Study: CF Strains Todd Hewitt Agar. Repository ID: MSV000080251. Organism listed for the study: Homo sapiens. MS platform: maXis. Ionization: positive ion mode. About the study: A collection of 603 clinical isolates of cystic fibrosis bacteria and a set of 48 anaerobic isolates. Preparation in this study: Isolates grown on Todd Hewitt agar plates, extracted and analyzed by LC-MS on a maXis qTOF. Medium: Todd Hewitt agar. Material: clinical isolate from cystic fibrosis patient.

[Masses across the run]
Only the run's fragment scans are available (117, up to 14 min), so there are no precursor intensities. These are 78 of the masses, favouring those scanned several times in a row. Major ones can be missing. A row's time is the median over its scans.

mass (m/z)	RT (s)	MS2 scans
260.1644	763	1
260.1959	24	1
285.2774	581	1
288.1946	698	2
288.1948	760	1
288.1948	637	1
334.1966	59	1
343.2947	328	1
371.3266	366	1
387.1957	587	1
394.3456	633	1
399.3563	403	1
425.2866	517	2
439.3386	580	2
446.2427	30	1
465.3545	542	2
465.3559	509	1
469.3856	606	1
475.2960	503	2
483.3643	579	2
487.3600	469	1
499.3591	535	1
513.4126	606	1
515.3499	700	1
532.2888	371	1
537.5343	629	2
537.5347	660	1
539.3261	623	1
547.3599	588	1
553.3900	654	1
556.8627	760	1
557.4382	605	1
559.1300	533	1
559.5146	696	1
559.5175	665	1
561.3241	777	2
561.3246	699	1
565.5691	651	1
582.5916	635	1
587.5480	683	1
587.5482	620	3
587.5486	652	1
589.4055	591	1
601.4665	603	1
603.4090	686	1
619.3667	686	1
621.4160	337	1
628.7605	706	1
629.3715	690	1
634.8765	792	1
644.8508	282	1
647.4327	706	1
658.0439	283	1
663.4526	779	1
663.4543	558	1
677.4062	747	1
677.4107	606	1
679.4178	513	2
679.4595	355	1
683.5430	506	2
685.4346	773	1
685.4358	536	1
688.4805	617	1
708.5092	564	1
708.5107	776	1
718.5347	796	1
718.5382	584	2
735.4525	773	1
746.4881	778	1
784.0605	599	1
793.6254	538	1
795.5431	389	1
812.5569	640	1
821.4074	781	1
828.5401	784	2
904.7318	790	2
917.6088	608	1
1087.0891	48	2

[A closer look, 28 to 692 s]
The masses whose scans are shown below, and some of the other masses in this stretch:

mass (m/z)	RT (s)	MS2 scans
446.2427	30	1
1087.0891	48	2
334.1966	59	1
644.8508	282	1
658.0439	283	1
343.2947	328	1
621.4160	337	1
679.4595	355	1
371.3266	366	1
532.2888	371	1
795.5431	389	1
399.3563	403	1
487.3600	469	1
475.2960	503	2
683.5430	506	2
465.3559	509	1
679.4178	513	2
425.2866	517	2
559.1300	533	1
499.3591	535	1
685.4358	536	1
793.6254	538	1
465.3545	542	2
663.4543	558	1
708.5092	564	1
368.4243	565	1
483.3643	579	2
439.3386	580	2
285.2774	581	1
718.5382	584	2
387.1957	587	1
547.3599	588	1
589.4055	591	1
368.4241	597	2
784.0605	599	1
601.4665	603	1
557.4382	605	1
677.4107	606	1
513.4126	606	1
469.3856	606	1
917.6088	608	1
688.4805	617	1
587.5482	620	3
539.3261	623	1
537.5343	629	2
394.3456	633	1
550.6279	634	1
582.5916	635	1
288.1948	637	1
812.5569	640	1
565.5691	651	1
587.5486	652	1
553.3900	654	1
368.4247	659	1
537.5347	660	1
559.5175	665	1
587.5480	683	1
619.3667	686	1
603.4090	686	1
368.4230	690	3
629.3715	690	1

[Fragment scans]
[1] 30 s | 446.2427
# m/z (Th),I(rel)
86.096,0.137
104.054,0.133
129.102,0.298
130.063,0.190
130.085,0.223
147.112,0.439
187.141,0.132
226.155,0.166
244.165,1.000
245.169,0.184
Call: C19H36N5O5S+; most likely C19H35N5O5S as [M+H]+. No structure assigned. (p = 0.92). Likely class: Polypeptides. This scan alone may not settle the call.
Ranked candidates for C19H35N5O5S [M+H]+: CSCCC(N)C(=O)NC(C)C(=O)N1CCCC1C(=O)NC(CCCCN)C(=O)O (in silico) 0.19; none of these 0.81
Annotated peaks: m/z 244.165 C11H22N3O3+; m/z 226.155 C11H20N3O2+; m/z 147.112 C6H15N2O2+; m/z 130.085 C6H12NO2+; m/z 130.063 C9H8N+; m/z 129.102 C6H13N2O+; m/z 104.054 C4H10NS+; m/z 86.096 C5H12N+

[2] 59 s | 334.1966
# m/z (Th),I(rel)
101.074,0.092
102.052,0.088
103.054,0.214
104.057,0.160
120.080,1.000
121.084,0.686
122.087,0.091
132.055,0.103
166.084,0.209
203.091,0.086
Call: Formula candidates: C14H28N3O6+, score 0.11.

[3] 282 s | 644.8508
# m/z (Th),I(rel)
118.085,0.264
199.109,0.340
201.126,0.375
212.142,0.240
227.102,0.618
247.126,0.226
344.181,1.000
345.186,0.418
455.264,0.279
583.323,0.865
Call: By mass alone: 118.085 C5H12NO2+.

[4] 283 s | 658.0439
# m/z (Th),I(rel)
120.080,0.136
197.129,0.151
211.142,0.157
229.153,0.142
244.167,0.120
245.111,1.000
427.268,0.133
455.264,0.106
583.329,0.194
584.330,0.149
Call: Unassigned.

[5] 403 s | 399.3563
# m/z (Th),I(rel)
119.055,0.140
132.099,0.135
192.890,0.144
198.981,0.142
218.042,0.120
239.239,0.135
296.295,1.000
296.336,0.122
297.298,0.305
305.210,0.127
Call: Composition C23H47N2O3+; not identified further. This scan alone may not settle the call. Much of the strong signal is not assigned to this ion.

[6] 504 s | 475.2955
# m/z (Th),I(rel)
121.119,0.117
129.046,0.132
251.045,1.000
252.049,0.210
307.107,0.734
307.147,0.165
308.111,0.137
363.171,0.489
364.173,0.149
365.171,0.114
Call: C28H44O4P+; most likely C28H43O4P as [M+H]+. No structure assigned. This scan alone may not settle the call. (p = 0.72).
Ranked candidates for C28H43O4P [M+H]+: CC(C)(C)CC(C)(C)c1ccc(OP(=O)(O)Oc2ccc(C(C)(C)CC(C)(C)C)cc2)cc1 0.24; bis(4-octylphenyl) hydrogen phosphate, CCCCCCCCc1ccc(OP(=O)(O)Oc2ccc(CCCCCCCC)cc2)cc1 0.03; bis(2,4-ditert-butylphenyl) hydrogen phosphate, CC(C)(C)c1ccc(OP(=O)(O)Oc2ccc(C(C)(C)C)cc2C(C)(C)C)c(C(C)(C)C)c1 0.03; none of these 0.70
Annotated peaks: m/z 363.171 C20H28O4P+; m/z 307.147 C17H24O3P+; m/z 307.107 C16H20O4P+; m/z 251.045 C12H12O4P+

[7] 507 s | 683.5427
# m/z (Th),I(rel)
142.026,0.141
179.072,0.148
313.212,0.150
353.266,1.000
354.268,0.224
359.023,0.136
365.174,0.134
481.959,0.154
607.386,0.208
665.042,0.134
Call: Composition C38H76NaO8+; not identified further. This scan alone may not settle the call.

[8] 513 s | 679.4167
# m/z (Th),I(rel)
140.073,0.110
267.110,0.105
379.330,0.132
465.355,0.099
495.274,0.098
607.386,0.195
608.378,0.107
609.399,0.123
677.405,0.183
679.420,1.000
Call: Best ion formula, uncertain: C39H60NaO8+. This ion alone may not settle the call.

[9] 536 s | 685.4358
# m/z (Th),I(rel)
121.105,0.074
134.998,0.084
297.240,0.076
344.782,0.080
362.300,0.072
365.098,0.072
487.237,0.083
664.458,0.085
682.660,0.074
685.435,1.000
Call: Best ion formula, uncertain: C42H63NaO4P+. This ion alone may not settle the call.

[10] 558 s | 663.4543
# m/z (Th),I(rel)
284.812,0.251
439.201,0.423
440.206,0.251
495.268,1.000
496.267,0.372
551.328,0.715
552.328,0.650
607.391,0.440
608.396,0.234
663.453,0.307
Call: [M+H]+ of C42H63O4P; best candidate, uncertain: Tris(2,4-di-tert-butylphenyl)phosphate, CC(C)(C)c1ccc(OP(=O)(Oc2ccc(C(C)(C)C)cc2C(C)(C)C)Oc2ccc(C(C)(C)C)cc2C(C)(C)C)c(C(C)(C)C)c1.

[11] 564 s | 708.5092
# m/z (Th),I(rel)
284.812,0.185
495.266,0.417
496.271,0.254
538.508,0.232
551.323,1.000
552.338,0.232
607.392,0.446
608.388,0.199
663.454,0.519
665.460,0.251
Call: Unassigned.

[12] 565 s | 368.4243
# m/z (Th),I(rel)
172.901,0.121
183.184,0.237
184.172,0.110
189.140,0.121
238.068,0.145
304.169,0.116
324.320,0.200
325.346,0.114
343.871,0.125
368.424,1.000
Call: Best ion formula, uncertain: C25H54N+. This scan alone may not settle the call. Much of the strong signal is not assigned to this ion.

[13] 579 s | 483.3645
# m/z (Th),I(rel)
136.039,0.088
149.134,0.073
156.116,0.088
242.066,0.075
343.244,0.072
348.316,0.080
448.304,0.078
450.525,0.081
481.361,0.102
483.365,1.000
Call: Best ion formula, uncertain: C26H52NaO6+. This ion alone may not settle the call.

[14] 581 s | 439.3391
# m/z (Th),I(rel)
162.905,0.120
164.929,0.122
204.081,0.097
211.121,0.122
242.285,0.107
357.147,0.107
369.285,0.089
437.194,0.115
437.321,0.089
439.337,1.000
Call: Best ion formula, uncertain: C24H48NaO5+. This ion alone may not settle the call.

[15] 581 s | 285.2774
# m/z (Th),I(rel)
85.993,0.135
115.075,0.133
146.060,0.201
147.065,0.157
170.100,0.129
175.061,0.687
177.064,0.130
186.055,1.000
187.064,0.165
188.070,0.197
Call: Unknown.

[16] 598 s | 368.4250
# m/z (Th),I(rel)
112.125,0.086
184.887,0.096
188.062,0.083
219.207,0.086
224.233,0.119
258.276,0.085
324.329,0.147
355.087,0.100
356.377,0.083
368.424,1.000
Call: Best ion formula, uncertain: C25H54N+. This scan alone may not settle the call.

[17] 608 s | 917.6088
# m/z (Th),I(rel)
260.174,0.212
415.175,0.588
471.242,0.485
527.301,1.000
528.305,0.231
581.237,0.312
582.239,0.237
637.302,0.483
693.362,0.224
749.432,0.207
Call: [M+H]+ of C56H84O10; best candidate, uncertain: CC(C)(C)c1cc(CCC(=O)OCC(CO)(COC(=O)CCc2cc(C(C)(C)C)c(O)c(C(C)(C)C)c2)COC(=O)CCc2cc(C(C)(C)C)c(O)c(C(C)(C)C)c2)cc(C(C)(C)C)c1O. This scan alone may not settle the call. (p = 0.67).
Ranked candidates for C56H84O10 [M+H]+: CC(C)(C)c1cc(CCC(=O)OCC(CO)(COC(=O)CCc2cc(C(C)(C)C)c(O)c(C(C)(C)C)c2)COC(=O)CCc2cc(C(C)(C)C)c(O)c(C(C)(C)C)c2)cc(C(C)(C)C)c1O 0.67; none of these 0.33
Annotated peaks: m/z 693.362 C40H53O10+; m/z 637.302 C36H45O10+; m/z 581.237 C32H37O10+; m/z 527.301 C31H43O7+; m/z 415.175 C23H27O7+

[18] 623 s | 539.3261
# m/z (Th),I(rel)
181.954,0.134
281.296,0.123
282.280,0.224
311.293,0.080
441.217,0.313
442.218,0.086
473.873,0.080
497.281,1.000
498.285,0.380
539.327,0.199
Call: C31H49NaO4P+; most likely C31H49O4P as [M+Na]+. No structure assigned. (p = 0.88). Likely class: Organic phosphoric acids and derivatives. This ion alone may not settle the call.
Annotated peaks: m/z 539.327 C31H49NaO4P+ precursor; m/z 497.281 C28H43NaO4P+ loss of C3H6; m/z 441.217 C24H35NaO4P+ loss of C7H14

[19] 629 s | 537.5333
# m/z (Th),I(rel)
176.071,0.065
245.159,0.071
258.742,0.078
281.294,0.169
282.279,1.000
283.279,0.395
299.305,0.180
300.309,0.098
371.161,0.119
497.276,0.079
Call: Best ion formula, uncertain: C34H69N2O2+. (p = 0.58).
Ranked candidates for C34H68N2O2 [M+H]+: N-[2-(hexadecanoylamino)ethyl]hexadecanamide, CCCCCCCCCCCCCCCC(=O)NCCNC(=O)CCCCCCCCCCCCCCC 0.38; none of these 0.62
Annotated peaks: m/z 299.305 C18H39N2O+; m/z 282.279 C18H36NO+; m/z 281.294 C18H37N2+

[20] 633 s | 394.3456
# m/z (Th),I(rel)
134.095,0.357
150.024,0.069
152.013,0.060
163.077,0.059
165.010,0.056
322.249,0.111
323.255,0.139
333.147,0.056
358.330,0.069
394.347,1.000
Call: Composition C28H44N+; not identified further. This scan alone may not settle the call.

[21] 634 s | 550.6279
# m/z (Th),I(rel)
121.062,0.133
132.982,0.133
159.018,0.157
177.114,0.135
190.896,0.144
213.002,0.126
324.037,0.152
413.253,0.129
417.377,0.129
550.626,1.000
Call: Best ion formula, uncertain: C38H80N+. Much of the strong signal is not assigned to this ion.

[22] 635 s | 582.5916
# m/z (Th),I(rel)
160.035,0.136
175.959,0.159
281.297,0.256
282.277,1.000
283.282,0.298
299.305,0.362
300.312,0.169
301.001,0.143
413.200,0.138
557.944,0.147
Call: Composition C36H76N3O2+; not identified further. This ion alone may not settle the call. Much of the strong signal is not assigned to this ion.

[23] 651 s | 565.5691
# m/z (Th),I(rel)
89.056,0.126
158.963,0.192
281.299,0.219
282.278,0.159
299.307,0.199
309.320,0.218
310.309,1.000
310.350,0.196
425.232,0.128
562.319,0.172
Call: Best ion formula, uncertain: C36H73N2O2+. This scan alone may not settle the call. Much of the strong signal is not assigned to this ion.

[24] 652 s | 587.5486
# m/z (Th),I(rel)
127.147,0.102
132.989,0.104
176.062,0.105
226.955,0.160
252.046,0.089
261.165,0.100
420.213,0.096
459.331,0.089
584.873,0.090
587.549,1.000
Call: Best ion formula, uncertain: C36H72N2NaO2+. This ion alone may not settle the call.

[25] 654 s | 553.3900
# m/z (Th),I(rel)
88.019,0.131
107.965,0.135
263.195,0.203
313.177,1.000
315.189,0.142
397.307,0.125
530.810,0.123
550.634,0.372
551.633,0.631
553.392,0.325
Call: Best ion formula, uncertain: C33H54NaO5+. This scan alone may not settle the call. Much of the strong signal is not assigned to this ion.

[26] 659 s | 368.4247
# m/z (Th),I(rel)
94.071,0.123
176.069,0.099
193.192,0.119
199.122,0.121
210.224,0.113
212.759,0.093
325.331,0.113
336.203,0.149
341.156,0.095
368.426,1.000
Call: Best ion formula, uncertain: C25H54N+. This scan alone may not settle the call.

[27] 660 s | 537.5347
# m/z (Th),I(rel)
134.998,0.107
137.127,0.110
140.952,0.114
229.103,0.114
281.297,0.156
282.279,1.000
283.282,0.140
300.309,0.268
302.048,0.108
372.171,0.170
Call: Best ion formula, uncertain: C34H69N2O2+.

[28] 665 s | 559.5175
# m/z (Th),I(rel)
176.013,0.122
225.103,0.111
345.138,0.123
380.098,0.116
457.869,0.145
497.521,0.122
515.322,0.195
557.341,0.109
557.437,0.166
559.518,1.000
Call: Best ion formula, uncertain: C34H68N2NaO2+. This ion alone may not settle the call.

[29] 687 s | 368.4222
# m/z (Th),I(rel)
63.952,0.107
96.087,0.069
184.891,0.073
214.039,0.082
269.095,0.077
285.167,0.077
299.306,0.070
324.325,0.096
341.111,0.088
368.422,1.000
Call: Best ion formula, uncertain: C25H54N+. This scan alone may not settle the call.

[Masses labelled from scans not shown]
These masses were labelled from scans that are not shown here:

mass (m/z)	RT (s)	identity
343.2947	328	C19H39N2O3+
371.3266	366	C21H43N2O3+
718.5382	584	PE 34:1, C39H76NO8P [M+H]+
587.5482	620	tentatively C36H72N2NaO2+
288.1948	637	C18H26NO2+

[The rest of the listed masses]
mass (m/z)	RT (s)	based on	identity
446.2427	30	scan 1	probably C19H35N5O5S [M+H]+
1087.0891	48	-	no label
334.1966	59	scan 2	no label
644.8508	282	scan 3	no label
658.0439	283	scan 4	no label
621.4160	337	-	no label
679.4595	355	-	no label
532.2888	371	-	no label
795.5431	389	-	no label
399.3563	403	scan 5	probably C23H47N2O3+ (the spectrum may be mixed)
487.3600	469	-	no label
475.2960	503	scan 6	probably C28H43O4P [M+H]+
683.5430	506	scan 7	probably C38H76NaO8+
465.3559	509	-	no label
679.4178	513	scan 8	tentatively C39H60NaO8+
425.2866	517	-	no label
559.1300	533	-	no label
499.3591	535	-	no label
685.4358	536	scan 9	tentatively C42H63NaO4P+
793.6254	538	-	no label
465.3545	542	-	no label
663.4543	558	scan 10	tentatively Tris(2,4-di-tert-butylphenyl)phosphate, C42H63O4P [M+H]+, usually a lab contaminant
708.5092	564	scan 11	no label
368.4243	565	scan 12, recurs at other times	tentatively C25H54N+ (the spectrum may be mixed) (perhaps background, or a peak's tail)
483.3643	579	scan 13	tentatively C26H52NaO6+
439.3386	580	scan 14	tentatively C24H48NaO5+
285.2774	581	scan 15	no label
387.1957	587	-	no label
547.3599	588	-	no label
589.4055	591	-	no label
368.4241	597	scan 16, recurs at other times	tentatively C25H54N+ (perhaps background, or a peak's tail)
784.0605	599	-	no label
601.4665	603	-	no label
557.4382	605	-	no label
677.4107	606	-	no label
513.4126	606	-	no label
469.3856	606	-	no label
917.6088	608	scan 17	tentatively CC(C)(C)c1cc(CCC(=O)OCC(CO)(COC(=O)CCc2cc(C(C)(C)C)c(O)c(C(C)(C)C)c2)COC(=O)CCc2cc(C(C)(C)C)c(O)c(C(C)(C)C)c2)cc(C(C)(C)C)c1O, C56H84O10 [M+H]+, usually a lab contaminant
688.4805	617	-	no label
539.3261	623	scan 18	probably C31H49O4P [M+Na]+
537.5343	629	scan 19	tentatively C34H69N2O2+
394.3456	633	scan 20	probably C28H44N+
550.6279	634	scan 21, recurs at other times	tentatively C38H80N+ (the spectrum may be mixed) (perhaps background, or a peak's tail)
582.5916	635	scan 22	probably C36H76N3O2+ (the spectrum may be mixed)
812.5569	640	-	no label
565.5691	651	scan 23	tentatively C36H73N2O2+ (the spectrum may be mixed)
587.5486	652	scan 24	tentatively C36H72N2NaO2+
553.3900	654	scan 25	tentatively C33H54NaO5+ (the spectrum may be mixed)
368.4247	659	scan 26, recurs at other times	tentatively C25H54N+ (perhaps background, or a peak's tail)
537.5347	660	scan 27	tentatively C34H69N2O2+
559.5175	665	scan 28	tentatively C34H68N2NaO2+
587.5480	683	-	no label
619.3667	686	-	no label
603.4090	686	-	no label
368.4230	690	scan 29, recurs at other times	tentatively C25H54N+ (perhaps background, or a peak's tail)
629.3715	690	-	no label